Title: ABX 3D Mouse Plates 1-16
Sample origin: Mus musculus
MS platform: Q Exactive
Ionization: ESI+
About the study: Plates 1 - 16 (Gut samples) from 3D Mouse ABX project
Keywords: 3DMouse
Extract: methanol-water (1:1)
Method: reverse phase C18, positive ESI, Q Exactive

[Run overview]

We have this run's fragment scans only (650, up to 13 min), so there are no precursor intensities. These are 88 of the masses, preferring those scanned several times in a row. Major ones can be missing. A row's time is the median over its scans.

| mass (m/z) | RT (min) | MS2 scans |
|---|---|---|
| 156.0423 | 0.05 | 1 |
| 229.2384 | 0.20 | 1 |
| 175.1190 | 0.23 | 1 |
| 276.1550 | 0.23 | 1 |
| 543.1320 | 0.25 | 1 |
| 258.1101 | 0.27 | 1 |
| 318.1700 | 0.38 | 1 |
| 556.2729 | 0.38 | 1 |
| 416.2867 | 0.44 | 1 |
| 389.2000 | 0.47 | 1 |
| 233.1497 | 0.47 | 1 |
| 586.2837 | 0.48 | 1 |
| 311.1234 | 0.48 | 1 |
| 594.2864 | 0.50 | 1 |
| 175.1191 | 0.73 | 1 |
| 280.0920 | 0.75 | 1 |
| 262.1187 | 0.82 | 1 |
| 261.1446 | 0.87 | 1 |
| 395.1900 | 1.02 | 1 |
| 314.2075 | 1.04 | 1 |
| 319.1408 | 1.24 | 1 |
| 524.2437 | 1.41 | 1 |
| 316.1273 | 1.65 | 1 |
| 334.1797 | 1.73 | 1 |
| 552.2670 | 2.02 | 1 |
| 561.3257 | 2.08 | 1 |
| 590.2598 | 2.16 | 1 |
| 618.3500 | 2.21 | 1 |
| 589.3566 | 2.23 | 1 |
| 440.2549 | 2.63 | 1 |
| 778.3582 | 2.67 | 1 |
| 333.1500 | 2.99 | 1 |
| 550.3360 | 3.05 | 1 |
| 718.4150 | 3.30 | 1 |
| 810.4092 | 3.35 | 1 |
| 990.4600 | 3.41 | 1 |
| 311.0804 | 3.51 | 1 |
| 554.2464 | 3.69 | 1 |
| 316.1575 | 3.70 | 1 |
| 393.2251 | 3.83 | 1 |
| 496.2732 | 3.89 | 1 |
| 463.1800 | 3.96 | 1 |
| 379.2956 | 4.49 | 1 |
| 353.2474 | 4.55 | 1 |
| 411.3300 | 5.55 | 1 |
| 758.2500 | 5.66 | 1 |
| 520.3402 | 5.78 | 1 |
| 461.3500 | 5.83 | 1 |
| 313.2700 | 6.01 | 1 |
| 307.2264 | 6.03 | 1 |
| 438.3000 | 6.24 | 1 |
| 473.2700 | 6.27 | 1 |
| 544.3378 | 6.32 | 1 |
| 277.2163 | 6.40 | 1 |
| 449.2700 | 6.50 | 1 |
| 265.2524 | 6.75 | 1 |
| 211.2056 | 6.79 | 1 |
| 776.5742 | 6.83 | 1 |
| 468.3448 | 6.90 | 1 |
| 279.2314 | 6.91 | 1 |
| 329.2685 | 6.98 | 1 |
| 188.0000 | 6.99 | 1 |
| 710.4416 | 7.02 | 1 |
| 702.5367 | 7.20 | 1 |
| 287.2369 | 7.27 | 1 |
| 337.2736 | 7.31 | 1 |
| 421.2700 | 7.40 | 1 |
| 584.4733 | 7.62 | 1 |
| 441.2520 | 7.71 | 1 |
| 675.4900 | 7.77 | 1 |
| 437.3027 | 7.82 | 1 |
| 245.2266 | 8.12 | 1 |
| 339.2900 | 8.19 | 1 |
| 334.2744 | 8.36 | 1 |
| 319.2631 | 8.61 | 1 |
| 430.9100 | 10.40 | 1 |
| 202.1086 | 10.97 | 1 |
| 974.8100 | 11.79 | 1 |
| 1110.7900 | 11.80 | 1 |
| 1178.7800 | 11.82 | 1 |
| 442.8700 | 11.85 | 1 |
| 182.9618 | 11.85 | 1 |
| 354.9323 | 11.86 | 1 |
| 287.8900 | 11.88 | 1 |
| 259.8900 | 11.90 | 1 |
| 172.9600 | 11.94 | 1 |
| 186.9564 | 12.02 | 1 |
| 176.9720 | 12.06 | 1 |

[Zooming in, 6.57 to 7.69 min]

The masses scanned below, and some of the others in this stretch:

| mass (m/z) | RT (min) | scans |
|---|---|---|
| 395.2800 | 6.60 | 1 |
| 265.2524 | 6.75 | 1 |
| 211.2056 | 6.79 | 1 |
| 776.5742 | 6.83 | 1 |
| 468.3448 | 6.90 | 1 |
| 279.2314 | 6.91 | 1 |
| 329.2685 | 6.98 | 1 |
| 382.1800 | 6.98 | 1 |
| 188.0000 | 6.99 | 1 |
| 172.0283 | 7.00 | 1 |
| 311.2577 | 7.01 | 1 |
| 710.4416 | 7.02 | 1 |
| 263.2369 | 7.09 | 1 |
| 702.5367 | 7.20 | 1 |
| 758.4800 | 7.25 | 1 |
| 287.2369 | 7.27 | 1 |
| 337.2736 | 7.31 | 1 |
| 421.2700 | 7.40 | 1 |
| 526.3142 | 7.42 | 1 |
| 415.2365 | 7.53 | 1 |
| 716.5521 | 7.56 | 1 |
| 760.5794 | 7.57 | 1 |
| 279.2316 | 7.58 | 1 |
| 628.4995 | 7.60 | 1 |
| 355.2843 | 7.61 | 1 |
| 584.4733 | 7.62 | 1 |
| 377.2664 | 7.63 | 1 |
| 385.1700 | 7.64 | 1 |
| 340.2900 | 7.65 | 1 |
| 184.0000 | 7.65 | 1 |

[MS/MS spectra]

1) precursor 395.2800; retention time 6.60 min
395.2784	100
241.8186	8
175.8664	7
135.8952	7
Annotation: Best ion formula, uncertain: C23H39O5+. Another ion of the same compound would help confirm this.

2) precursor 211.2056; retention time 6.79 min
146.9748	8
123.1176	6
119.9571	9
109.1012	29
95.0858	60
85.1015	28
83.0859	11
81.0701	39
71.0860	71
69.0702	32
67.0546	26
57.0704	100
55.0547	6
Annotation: Composition C14H27O+; not identified further. Class: Fatty Acyls.
Annotated peaks:
- 55.0547 = C4H7+
- 57.0704 = C4H9+
- 67.0546 = C5H7+
- 69.0702 = C5H9+
- 71.0860 = C5H11+
- 81.0701 = C6H9+
- 83.0859 = C6H11+
- 85.1015 = C6H13+
- 95.0858 = C7H11+
- 109.1012 = C8H13+
- 123.1176 = C9H15+ (C5H12O lost)

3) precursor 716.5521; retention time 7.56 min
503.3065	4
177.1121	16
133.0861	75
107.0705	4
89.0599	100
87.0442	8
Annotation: Ion C36H78NO12+, likely [M+NH4]+ of C36H74O12; structure open. Class: Organooxygen compounds.
Annotated peaks:
- 87.0442 = C4H7O2+
- 89.0599 = C4H9O2+
- 133.0861 = C6H13O3+
- 177.1121 = C8H17O4+
Structure candidates for C36H74O12 [M+NH4]+, most likely first:
- CCCCCCCCCCCCCCOCCOCCOCCOCCOCCOCCOCCOCCOCCOCCOCCO (46%)
- other (54%)

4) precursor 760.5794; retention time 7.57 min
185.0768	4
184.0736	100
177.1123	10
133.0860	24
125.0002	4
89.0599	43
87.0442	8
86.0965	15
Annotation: Small ions: 133.0860 C6H13O3+, 89.0599 C4H9O2+, 87.0442 C4H7O2+, 86.0965 C5H12N+. Possible markers: 133.0860 (polyethylene glycol unit), 89.0599 (polyethylene glycol unit). No confident formula. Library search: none.

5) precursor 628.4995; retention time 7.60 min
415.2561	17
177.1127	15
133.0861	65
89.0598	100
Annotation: [M+NH4]+ of C32H66O10; a weak lead is CCCCCCCCCCCCCCOCCOCCOCCOCCOCCOCCOCCOCCOCCO or something close to it. Class: Organooxygen compounds.
Annotated peaks:
- 89.0598 = C4H9O2+
- 133.0861 = C6H13O3+
- 177.1127 = C8H17O4+
- 415.2561 = C18H39O10+

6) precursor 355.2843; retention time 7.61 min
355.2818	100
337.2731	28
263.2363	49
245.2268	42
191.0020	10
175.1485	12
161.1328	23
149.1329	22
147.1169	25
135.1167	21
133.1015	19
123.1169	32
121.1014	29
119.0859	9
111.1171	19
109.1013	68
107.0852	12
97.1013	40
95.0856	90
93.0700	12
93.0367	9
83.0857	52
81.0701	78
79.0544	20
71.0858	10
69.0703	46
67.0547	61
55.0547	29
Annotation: Tentative: MG 18:2 (C21H38O4, [M+H]+).
Annotated peaks:
- 79.0544 = C6H7+
- 81.0701 = C6H9+
- 83.0857 = C6H11+
- 93.0700 = C7H9+
- 95.0856 = C7H11+
- 97.1013 = C7H13+
- 107.0852 = C8H11+
- 109.1013 = C8H13+
- 111.1171 = C8H15+
- 119.0859 = C9H11+
- 121.1014 = C9H13+
- 123.1169 = C9H15+
- 133.1015 = C10H13+
- 135.1167 = C10H15+
- 147.1169 = C11H15+
- 149.1329 = C11H17+
- 161.1328 = C12H17+
- 175.1485 = C13H19+
- 245.2268 = C18H29+
- 263.2363 = C18H31O+ (C3H8O3 lost)
- 337.2731 = C21H37O3+ (H2O lost)
- 355.2818 = C21H39O4+ (precursor)

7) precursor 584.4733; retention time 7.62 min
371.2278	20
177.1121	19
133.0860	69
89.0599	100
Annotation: [M+NH4]+ of C30H62O9; a weak lead is CCCCCCCCCCCCCCOCCOCCOCCOCCOCCOCCOCCOCCO or something close to it. Class: Organooxygen compounds.
Annotated peaks:
- 89.0599 = C4H9O2+
- 133.0860 = C6H13O3+
- 177.1121 = C8H17O4+
- 371.2278 = C16H35O9+

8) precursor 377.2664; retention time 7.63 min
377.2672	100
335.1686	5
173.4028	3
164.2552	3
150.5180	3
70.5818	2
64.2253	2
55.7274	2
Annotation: Comes out with scan 6, and the two masses fit one molecule, C21H38O4, as [M+H]+ there and [M+Na]+ here. So this ion is probably C21H38NaO4+.

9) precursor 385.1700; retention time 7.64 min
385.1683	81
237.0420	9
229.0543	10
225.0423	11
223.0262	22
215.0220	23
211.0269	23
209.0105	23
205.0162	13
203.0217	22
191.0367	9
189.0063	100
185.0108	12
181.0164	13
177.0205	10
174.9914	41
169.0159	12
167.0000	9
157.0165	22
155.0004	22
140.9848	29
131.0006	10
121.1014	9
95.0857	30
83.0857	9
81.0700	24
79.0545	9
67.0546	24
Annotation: Small ions: 121.1014 C9H13+, 95.0857 C7H11+, 83.0857 C6H11+, 81.0700 C6H9+, 79.0545 C6H7+, 67.0546 C5H7+. No confident formula. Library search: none.

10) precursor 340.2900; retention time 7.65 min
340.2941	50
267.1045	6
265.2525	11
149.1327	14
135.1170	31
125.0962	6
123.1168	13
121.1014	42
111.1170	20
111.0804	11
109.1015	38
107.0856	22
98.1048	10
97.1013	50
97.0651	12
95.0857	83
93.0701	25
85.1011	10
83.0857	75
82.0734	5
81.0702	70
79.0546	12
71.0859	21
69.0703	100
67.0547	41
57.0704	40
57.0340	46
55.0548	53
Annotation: Small ions: 135.1170 C10H15+, 125.0962 C8H13O+, 123.1168 C9H15+, 121.1014 C9H13+, 111.1170 C8H15+, 111.0804 C7H11O+, 109.1015 C8H13+, 107.0856 C8H11+, 97.1013 C7H13+, 97.0651 C6H9O+, 95.0857 C7H11+, 93.0701 C7H9+, 85.1011 C6H13+, 83.0857 C6H11+, 81.0702 C6H9+, 79.0546 C6H7+, 71.0859 C5H11+, 69.0703 C5H9+, 67.0547 C5H7+, 57.0704 C4H9+, 57.0340 C3H5O+, 55.0548 C4H7+. No confident formula. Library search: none.

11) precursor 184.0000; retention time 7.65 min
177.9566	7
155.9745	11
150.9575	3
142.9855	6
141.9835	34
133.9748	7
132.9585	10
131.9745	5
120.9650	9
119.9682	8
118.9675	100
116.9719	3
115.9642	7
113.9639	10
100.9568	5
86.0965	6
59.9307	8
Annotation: Reads as inorganic or metal-containing ion.

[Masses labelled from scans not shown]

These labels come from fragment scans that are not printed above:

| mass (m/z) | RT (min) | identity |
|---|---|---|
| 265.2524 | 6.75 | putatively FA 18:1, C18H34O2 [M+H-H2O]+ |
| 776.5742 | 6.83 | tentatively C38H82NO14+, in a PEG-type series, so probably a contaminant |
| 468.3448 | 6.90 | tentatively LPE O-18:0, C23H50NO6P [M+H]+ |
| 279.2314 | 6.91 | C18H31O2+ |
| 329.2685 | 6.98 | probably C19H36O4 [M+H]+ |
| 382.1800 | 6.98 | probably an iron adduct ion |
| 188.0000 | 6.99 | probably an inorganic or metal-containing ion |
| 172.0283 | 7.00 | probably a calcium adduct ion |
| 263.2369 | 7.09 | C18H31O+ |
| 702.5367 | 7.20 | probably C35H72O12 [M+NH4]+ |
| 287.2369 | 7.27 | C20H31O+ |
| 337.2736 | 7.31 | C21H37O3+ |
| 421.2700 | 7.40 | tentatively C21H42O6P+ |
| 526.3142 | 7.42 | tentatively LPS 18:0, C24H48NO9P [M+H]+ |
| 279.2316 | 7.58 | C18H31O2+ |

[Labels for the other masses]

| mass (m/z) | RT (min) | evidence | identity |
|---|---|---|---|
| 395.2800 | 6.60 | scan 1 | tentatively C23H39O5+ |
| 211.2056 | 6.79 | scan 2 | C14H27O+ |
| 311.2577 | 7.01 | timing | probably [M+H-H2O]+ of the molecule that gives 329.2685 (C19H36O4) |
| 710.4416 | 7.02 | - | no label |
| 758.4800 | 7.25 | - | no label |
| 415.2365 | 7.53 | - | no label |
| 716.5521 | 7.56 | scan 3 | probably C36H74O12 [M+NH4]+ |
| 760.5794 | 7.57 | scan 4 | no label |
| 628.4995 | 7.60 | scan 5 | tentatively CCCCCCCCCCCCCCOCCOCCOCCOCCOCCOCCOCCOCCOCCO or an isomer, C32H66O10 [M+NH4]+, usually a lab contaminant |
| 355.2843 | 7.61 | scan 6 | tentatively MG 18:2 or an isomer, C21H38O4 [M+H]+ |
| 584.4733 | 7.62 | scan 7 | tentatively CCCCCCCCCCCCCCOCCOCCOCCOCCOCCOCCOCCOCCO or an isomer, C30H62O9 [M+NH4]+, usually a lab contaminant |
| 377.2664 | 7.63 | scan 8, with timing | probably [M+Na]+ of the molecule that gives 355.2843 (tentatively MG 18:2 or an isomer) |
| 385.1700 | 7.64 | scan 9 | no label |
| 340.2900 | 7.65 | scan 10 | no label |
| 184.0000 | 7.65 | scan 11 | probably an inorganic or metal-containing ion |

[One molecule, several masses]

- At 6.98 min, 2 masses probably come from one molecule, C19H36O4: 329.2685 [M+H]+ and 311.2577 [M+H-H2O]+.
- At 7.61 min, 2 masses probably come from one molecule, tentatively MG 18:2 or an isomer (C21H38O4): 355.2843 [M+H]+ and 377.2664 [M+Na]+.